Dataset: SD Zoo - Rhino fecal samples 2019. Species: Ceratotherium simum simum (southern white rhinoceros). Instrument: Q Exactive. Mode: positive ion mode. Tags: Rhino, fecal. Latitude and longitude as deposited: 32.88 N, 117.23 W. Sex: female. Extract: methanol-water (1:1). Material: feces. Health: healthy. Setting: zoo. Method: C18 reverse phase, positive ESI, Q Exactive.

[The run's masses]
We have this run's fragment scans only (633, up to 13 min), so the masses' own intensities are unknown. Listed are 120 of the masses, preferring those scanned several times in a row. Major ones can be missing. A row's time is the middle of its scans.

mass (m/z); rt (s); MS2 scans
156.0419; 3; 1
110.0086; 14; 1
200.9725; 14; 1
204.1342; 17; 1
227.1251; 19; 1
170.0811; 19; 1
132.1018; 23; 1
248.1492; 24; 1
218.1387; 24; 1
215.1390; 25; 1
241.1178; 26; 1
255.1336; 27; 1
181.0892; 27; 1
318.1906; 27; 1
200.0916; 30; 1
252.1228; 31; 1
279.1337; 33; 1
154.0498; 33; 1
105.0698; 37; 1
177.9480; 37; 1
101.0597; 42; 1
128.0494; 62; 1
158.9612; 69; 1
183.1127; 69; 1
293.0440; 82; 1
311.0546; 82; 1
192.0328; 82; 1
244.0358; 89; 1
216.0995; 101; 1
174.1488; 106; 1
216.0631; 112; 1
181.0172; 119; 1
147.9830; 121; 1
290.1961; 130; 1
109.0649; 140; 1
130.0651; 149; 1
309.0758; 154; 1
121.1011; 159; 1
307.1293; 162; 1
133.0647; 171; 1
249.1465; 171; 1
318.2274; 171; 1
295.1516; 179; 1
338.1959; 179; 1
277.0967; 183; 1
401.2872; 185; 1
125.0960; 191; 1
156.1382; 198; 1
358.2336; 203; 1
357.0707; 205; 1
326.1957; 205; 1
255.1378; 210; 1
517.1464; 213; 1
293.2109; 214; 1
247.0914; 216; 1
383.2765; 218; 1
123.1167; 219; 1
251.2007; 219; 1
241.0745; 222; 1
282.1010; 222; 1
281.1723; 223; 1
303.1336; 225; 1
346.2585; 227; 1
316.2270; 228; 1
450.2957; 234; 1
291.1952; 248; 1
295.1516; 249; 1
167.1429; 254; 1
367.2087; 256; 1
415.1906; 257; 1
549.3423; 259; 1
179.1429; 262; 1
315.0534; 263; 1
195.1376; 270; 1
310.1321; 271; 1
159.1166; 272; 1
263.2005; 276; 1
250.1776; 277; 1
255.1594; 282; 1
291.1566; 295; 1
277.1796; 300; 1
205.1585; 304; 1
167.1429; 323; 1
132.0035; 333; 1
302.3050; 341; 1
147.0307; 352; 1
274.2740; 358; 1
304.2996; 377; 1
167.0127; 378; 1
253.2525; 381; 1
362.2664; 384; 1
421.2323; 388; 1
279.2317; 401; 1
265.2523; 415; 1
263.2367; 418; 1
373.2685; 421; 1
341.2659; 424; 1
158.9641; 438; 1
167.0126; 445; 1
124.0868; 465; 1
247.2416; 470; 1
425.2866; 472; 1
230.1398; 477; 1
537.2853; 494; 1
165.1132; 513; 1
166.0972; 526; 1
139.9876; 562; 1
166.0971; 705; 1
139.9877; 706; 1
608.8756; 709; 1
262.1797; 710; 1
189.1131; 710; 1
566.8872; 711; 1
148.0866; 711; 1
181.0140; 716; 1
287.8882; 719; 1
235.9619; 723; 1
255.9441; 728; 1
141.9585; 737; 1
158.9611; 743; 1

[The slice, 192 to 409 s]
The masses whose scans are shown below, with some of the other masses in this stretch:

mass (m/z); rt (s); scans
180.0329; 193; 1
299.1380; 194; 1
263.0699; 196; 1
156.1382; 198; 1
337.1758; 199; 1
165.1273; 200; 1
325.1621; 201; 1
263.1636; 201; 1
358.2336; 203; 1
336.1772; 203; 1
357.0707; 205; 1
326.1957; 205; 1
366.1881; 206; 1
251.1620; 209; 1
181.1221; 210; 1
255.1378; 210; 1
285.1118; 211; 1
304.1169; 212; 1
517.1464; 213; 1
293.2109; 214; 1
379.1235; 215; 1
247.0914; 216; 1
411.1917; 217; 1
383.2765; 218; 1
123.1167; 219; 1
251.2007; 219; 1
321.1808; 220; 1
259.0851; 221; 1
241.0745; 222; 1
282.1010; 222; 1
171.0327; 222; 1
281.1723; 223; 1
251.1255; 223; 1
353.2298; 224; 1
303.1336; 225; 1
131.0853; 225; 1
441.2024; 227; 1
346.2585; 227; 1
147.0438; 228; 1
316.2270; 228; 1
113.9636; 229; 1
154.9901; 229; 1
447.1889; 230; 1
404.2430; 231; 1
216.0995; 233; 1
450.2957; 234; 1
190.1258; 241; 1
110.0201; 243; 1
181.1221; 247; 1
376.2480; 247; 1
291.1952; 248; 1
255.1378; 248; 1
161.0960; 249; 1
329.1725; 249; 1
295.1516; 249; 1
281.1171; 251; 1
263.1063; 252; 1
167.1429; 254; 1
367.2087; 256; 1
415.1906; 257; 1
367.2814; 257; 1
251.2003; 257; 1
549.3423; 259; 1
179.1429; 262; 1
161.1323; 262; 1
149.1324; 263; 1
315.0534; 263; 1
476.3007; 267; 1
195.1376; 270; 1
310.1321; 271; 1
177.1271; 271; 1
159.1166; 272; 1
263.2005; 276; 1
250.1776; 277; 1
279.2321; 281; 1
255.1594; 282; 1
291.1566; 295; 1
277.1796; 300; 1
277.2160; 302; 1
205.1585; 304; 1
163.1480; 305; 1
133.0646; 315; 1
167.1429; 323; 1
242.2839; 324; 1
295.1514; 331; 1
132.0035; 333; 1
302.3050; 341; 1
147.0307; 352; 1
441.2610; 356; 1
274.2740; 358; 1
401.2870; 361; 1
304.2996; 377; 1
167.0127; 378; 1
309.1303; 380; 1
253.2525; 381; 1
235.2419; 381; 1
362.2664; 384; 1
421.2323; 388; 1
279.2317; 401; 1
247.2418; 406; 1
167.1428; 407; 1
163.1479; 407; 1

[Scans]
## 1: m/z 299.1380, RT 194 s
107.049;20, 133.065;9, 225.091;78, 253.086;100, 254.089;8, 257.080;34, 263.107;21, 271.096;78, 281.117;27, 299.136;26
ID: Reads as calcium adduct ion (CaC10H27O7+). Confidence 0.51.

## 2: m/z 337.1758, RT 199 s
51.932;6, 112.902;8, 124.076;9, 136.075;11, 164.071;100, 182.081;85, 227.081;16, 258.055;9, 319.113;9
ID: Tentative composition C17H25N2O5+. Another ion of the same compound would help confirm this. Confidence 0.87.
Peak formulas, by exact mass: 124.076: C7H10NO+; 136.075: C8H10NO+; 164.071: C9H10NO2+; 182.081: C9H12NO3+

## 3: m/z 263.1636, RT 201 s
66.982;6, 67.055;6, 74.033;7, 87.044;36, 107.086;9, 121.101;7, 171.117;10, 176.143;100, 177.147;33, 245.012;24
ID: Ion formula C16H23O3+; adduct and structure open. A better scan would help confirm this.

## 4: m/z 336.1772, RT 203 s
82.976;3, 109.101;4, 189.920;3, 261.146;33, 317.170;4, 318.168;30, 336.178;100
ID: Tentative composition C16H27NNaO5+. A better scan would help confirm this. Confidence 0.81.
Peak formulas, by exact mass: 109.101: C8H13+; 261.146: C14H22NaO3+ loss of C2H5NO2; 318.168: C16H25NNaO4+ loss of H2O; 336.178: C16H27NNaO5+ (precursor)

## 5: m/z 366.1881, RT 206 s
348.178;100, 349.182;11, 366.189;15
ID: Tentative composition C17H29NNaO6+. Another ion of the same compound would help confirm this. Confidence 0.51.
Peak formulas, by exact mass: 348.178: C17H27NNaO5+ loss of H2O; 366.189: C17H29NNaO6+ (precursor)

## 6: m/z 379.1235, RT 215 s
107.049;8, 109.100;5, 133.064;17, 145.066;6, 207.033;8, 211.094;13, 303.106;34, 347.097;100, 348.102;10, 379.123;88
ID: Mass differences fit CH4O to 347.097. By mass alone: 133.064 C9H9O+, 107.049 C7H7O+. No formula scored well. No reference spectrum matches.

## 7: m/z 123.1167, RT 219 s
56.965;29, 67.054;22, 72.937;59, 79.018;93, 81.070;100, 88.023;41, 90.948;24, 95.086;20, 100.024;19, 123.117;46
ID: Tentative composition C9H15+.

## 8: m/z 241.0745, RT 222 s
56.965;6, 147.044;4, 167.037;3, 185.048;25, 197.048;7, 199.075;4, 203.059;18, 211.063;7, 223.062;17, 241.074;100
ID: Mass differences fit CH2O to 211.063. No formula scored well. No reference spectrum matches.

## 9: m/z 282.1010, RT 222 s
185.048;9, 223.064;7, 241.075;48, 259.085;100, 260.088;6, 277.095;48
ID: Reads as metal adduct ion. Confidence 0.75.

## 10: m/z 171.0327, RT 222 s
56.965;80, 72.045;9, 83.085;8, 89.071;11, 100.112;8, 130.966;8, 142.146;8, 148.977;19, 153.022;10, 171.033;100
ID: Mass differences fit H2O to 153.022. No formula scored well. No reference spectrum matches.

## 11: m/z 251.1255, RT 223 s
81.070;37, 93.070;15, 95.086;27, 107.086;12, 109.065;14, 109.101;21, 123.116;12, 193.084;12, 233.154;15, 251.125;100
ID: C12H20NaO4+; most likely C12H20O4 as [M+Na]+. No structure assigned. Confidence 0.72.
Peak formulas, by exact mass: 81.070: C6H9+; 93.070: C7H9+; 95.086: C7H11+; 107.086: C8H11+; 109.065: C7H9O+; 109.101: C8H13+; 123.116: C9H15+; 193.084: C9H14NaO3+ loss of C3H6O; 251.125: C12H20NaO4+ (precursor)

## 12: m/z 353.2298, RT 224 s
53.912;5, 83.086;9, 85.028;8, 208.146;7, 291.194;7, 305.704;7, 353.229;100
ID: Tentative composition C18H34NaO5+. A better scan would help confirm this. Confidence 0.82.
Peak formulas, by exact mass: 83.086: C6H11+; 85.028: C4H5O2+; 291.194: C16H28NaO3+ loss of C2H6O2; 353.229: C18H34NaO5+ (precursor)

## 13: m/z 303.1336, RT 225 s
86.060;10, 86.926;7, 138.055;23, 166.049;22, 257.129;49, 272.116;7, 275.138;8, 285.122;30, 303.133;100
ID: C16H19N2O4+; most likely C16H18N2O4 as [M+H]+. No structure assigned. Confidence 0.83.
Peak formulas, by exact mass: 86.060: C4H8NO+; 138.055: C7H8NO2+; 166.049: C8H8NO3+; 257.129: C15H17N2O2+ loss of CH2O2; 272.116: C15H16N2O3+•; 275.138: C15H19N2O3+ loss of CO; 303.133: C16H19N2O4+ (precursor)

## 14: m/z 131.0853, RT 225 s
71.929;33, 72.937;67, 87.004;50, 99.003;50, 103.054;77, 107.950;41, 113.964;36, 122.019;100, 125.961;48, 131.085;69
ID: Mass differences fit C2H4 to 103.054. By mass alone: 103.054 C8H7+. No formula scored well. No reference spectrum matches.

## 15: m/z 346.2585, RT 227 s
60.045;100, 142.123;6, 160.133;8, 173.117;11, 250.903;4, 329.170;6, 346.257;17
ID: Tentative composition C18H36NO5+. A better scan would help confirm this. Confidence 0.75.
Peak formulas, by exact mass: 60.045: C2H6NO+; 142.123: C8H16NO+; 160.133: C8H18NO2+; 173.117: C9H17O3+; 346.257: C18H36NO5+ (precursor)

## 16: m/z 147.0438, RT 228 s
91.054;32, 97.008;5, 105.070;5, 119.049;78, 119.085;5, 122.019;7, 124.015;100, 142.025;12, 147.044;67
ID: Ion formula C9H7O2+; adduct and structure open.

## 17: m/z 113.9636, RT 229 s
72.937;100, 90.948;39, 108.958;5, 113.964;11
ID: Reads as iron adduct ion (FeC2H4NO+). Confidence 0.97.

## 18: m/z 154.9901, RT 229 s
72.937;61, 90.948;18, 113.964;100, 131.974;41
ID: Reads as inorganic or metal-containing ion. Confidence 0.80.

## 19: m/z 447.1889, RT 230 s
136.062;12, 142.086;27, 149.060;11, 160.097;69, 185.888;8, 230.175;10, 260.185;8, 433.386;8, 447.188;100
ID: Tentative composition C24H28N2NaO5+. A better scan would help confirm this. Confidence 0.81.
Peak formulas, by exact mass: 142.086: C7H12NO2+; 149.060: C9H9O2+; 160.097: C7H14NO3+; 447.188: C24H28N2NaO5+ (precursor)

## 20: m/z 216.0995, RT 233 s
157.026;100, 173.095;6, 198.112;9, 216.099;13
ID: Tentative composition C11H15NNaO2+. A better scan would help confirm this. Confidence 0.86.
Peak formulas, by exact mass: 157.026: C8H6NaO2+ loss of C3H9N; 216.099: C11H15NNaO2+ (precursor)

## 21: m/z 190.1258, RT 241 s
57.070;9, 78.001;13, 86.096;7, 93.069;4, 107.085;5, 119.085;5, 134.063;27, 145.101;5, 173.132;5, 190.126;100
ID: C9H20NOS+; most likely C9H19NOS as [M+H]+. No structure assigned. Confidence 0.70.
Peak formulas, by exact mass: 57.070: C4H9+; 78.001: CH4NOS+; 86.096: C5H12N+; 93.069: C7H9+; 107.085: C8H11+; 134.063: C5H12NOS+ loss of C4H8; 190.126: C9H20NOS+ (precursor)

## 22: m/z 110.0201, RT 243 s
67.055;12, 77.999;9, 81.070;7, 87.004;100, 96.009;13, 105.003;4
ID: No formula scored well. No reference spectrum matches.

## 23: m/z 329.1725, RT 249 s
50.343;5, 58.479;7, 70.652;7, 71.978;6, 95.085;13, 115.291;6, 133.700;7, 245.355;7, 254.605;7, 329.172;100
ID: Tentative composition C18H26NaO4+. A better scan would help confirm this.

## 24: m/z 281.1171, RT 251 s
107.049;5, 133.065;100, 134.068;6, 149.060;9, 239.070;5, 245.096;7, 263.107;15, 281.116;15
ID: Ion formula C18H17O3+; adduct and structure open. Confidence 0.98. Likely class: Furanoid lignans.
Peak formulas, by exact mass: 107.049: C7H7O+; 133.065: C9H9O+; 149.060: C9H9O2+; 239.070: C15H11O3+ loss of C3H6; 245.096: C18H13O+ loss of 2 H2O; 263.107: C18H15O2+ loss of H2O; 281.116: C18H17O3+ (precursor)

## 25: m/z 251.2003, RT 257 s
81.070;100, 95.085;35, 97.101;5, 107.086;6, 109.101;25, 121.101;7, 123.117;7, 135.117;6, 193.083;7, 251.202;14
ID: Ion formula C16H27O2+; adduct and structure open. Confidence 1.00.
Peak formulas, by exact mass: 81.070: C6H9+; 95.085: C7H11+; 97.101: C7H13+; 107.086: C8H11+; 109.101: C8H13+; 121.101: C9H13+; 123.117: C9H15+; 135.117: C10H15+; 251.202: C16H27O2+ (precursor)

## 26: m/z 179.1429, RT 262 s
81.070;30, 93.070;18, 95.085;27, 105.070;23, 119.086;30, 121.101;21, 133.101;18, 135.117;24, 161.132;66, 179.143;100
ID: Ion formula C12H19O+; adduct and structure open. Confidence 1.00.
Peak formulas, by exact mass: 81.070: C6H9+ loss of C6H10O; 93.070: C7H9+ loss of C5H10O; 95.085: C7H11+ loss of C5H8O; 105.070: C8H9+ loss of C4H10O; 119.086: C9H11+ loss of C3H8O; 121.101: C9H13+ loss of C3H6O; 133.101: C10H13+ loss of C2H6O; 135.117: C10H15+ loss of C2H4O; 161.132: C12H17+ loss of H2O; 179.143: C12H19O+ (precursor)

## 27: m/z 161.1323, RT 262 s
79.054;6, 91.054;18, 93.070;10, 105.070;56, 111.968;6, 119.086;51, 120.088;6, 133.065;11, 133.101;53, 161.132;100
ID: Ion formula C12H17+; adduct and structure open. Confidence 1.00.
Peak formulas, by exact mass: 79.054: C6H7+ loss of C6H10; 91.054: C7H7+ loss of C5H10; 93.070: C7H9+ loss of C5H8; 105.070: C8H9+ loss of C4H8; 119.086: C9H11+ loss of C3H6; 133.101: C10H13+ loss of C2H4; 161.132: C12H17+ (precursor)

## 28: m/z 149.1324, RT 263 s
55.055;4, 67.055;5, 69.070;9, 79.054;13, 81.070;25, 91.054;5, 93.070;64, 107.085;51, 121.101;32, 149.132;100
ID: Ion formula C11H17+; adduct and structure open. Confidence 1.00.
Peak formulas, by exact mass: 55.055: C4H7+ loss of C7H10; 67.055: C5H7+ loss of C6H10; 69.070: C5H9+ loss of C6H8; 79.054: C6H7+ loss of C5H10; 81.070: C6H9+ loss of C5H8; 91.054: C7H7+ loss of C4H10; 93.070: C7H9+ loss of C4H8; 107.085: C8H11+ loss of C3H6; 121.101: C9H13+ loss of C2H4; 149.132: C11H17+ (precursor)

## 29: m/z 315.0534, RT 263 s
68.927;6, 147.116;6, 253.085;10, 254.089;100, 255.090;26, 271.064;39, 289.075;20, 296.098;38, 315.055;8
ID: Mass differences fit CO2 to 271.064. By mass alone: 147.116 C11H15+. No formula scored well. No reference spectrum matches.

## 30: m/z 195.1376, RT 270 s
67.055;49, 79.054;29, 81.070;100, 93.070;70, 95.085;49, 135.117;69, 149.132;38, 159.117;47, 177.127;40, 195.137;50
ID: Ion formula C12H19O2+; adduct and structure open. Confidence 1.00.
Peak formulas, by exact mass: 67.055: C5H7+; 79.054: C6H7+; 81.070: C6H9+; 93.070: C7H9+; 95.085: C7H11+; 135.117: C10H15+ loss of C2H4O2; 149.132: C11H17+ loss of CH2O2; 159.117: C12H15+ loss of 2 H2O; 177.127: C12H17O+ loss of H2O; 195.137: C12H19O2+ (precursor)

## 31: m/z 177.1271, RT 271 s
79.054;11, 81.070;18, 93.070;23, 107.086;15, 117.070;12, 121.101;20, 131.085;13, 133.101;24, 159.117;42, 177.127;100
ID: Ion formula C12H17O+; adduct and structure open. Confidence 1.00.
Peak formulas, by exact mass: 79.054: C6H7+ loss of C6H10O; 81.070: C6H9+ loss of C6H8O; 93.070: C7H9+ loss of C5H8O; 107.086: C8H11+ loss of C4H6O; 117.070: C9H9+ loss of C3H8O; 121.101: C9H13+ loss of C3H4O; 131.085: C10H11+ loss of C2H6O; 133.101: C10H13+ loss of C2H4O; 159.117: C12H15+ loss of H2O; 177.127: C12H17O+ (precursor)

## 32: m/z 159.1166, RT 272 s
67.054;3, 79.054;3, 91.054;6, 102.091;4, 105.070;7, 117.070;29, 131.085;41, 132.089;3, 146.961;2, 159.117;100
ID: Ion formula C12H15+; adduct and structure open. Confidence 1.00.
Peak formulas, by exact mass: 67.054: C5H7+ loss of C7H8; 79.054: C6H7+ loss of C6H8; 91.054: C7H7+ loss of C5H8; 105.070: C8H9+ loss of C4H6; 117.070: C9H9+ loss of C3H6; 131.085: C10H11+ loss of C2H4; 159.117: C12H15+ (precursor)

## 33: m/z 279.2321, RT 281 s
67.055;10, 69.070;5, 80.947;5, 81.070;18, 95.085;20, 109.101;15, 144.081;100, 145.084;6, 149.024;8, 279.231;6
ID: Tentative composition C18H31O2+. A better scan would help confirm this. Some main peaks are unassigned, so the spectrum may be mixed.

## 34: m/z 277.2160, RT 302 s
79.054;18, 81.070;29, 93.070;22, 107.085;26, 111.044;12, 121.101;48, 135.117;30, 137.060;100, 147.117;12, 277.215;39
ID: Ion formula C18H29O2+; adduct and structure open. Confidence 1.00.
Peak formulas, by exact mass: 79.054: C6H7+; 81.070: C6H9+; 93.070: C7H9+; 107.085: C8H11+; 111.044: C6H7O2+; 121.101: C9H13+; 135.117: C10H15+; 137.060: C8H9O2+; 147.117: C11H15+; 277.215: C18H29O2+ (precursor)

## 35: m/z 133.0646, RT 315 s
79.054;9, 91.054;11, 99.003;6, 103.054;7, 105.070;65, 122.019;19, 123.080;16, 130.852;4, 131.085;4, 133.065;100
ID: Ion formula C9H9O+; adduct and structure open. Confidence 1.00.
Peak formulas, by exact mass: 79.054: C6H7+ loss of C3H2O; 91.054: C7H7+ loss of C2H2O; 103.054: C8H7+ loss of CH2O; 105.070: C8H9+ loss of CO; 133.065: C9H9O+ (precursor)

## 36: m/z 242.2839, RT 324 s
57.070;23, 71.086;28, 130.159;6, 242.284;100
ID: Ion formula C16H36N+; adduct and structure open. Confidence 1.00. Likely class: Organonitrogen compounds.
Peak formulas, by exact mass: 57.070: C4H9+; 71.086: C5H11+; 130.159: C8H20N+; 242.284: C16H36N+ (precursor)

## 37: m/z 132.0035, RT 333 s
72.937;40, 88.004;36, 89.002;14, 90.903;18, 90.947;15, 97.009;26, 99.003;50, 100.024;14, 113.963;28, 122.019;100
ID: No formula scored well. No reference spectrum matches.

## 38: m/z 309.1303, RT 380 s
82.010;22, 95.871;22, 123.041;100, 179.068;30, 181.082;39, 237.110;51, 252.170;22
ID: Tentative composition C14H22NaO6+. A better scan would help confirm this. Confidence 0.80.
Chance of each structure for C14H22O6 [M+Na]+: CC(C)CC1OC(=O)C(C(C)C)OC(=O)C(C)OC1=O (in silico): 10%; triethyl pent-1-ene-1,1,3-tricarboxylate, CCOC(=O)C(=CC(CC)C(=O)OCC)C(=O)OCC: 5%; other: 85%
Peak formulas, by exact mass: 123.041: C5H8NaO2+; 179.068: C8H12NaO3+; 181.082: C8H14NaO3+; 237.110: C11H18NaO4+ loss of C3H4O2

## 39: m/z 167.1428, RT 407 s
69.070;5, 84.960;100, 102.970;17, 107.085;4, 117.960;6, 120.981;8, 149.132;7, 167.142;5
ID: Ion formula C11H19O+; adduct and structure open. Some main peaks are unassigned, so the spectrum may be mixed.

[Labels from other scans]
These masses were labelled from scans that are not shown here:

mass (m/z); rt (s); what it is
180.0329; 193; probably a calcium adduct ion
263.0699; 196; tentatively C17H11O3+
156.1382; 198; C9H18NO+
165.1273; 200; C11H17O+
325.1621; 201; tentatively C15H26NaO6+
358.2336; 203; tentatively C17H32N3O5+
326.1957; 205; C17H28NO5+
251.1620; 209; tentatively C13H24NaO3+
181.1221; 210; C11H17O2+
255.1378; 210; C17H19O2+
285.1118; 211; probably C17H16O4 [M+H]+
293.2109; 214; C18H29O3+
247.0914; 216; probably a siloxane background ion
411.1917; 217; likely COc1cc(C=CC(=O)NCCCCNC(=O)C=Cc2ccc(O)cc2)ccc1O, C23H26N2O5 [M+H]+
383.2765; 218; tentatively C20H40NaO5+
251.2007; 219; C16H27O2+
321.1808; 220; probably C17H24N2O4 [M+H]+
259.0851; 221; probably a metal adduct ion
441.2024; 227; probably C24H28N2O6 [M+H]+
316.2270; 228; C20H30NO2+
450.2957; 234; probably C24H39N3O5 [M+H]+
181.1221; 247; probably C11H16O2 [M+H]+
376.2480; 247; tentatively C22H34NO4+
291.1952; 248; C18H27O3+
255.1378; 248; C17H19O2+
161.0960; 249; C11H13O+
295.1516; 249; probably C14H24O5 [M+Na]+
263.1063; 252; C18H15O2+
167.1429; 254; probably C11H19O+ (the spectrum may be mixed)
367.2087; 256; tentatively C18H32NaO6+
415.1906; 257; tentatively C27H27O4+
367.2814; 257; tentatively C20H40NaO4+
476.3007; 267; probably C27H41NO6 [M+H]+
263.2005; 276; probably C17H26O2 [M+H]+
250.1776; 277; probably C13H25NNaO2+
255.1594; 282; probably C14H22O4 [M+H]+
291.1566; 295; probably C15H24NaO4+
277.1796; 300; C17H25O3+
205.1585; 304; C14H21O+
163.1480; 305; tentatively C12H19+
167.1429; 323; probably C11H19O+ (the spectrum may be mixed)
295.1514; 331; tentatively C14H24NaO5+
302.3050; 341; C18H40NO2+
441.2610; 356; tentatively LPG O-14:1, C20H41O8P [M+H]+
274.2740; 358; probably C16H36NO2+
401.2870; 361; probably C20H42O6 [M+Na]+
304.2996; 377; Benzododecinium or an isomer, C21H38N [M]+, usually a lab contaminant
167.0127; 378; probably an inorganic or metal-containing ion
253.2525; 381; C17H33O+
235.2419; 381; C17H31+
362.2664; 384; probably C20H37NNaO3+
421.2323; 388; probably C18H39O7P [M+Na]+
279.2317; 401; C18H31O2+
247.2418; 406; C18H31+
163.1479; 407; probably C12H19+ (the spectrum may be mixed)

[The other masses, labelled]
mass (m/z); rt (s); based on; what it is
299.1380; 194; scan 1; probably a calcium adduct ion
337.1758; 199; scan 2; tentatively C17H25N2O5+
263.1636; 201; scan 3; probably C16H23O3+
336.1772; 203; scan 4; tentatively C16H27NNaO5+
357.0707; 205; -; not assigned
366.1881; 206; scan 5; tentatively C17H29NNaO6+
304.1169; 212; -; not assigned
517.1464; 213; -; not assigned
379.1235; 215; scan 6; not assigned
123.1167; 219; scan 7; tentatively C9H15+
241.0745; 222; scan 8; not assigned
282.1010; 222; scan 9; probably a metal adduct ion
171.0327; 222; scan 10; not assigned
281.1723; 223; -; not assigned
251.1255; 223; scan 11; probably C12H20O4 [M+Na]+
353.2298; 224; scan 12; tentatively C18H34NaO5+
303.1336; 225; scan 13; probably C16H18N2O4 [M+H]+
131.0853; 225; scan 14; not assigned
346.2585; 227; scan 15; tentatively C18H36NO5+
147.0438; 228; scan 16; probably C9H7O2+
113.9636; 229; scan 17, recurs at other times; probably an iron adduct ion (perhaps background, or a peak's tail)
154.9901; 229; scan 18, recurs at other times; probably an inorganic or metal-containing ion (perhaps background, or a peak's tail)
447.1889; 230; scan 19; tentatively C24H28N2NaO5+
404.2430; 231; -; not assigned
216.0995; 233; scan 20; tentatively C11H15NNaO2+
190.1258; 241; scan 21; probably C9H19NOS [M+H]+
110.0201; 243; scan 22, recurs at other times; not assigned (perhaps background, or a peak's tail)
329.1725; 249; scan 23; tentatively C18H26NaO4+
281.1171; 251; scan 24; C18H17O3+
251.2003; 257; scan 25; C16H27O2+
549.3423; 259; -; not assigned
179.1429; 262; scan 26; C12H19O+
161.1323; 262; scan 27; C12H17+
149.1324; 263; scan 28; C11H17+
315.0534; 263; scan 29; not assigned
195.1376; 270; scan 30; C12H19O2+
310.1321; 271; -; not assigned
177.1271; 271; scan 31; C12H17O+
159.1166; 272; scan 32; C12H15+
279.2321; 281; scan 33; tentatively C18H31O2+ (the spectrum may be mixed)
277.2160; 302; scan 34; C18H29O2+
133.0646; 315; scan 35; C9H9O+
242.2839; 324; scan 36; C16H36N+
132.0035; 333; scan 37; not assigned
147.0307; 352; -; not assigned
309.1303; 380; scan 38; tentatively C14H22NaO6+
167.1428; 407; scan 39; probably C11H19O+ (the spectrum may be mixed)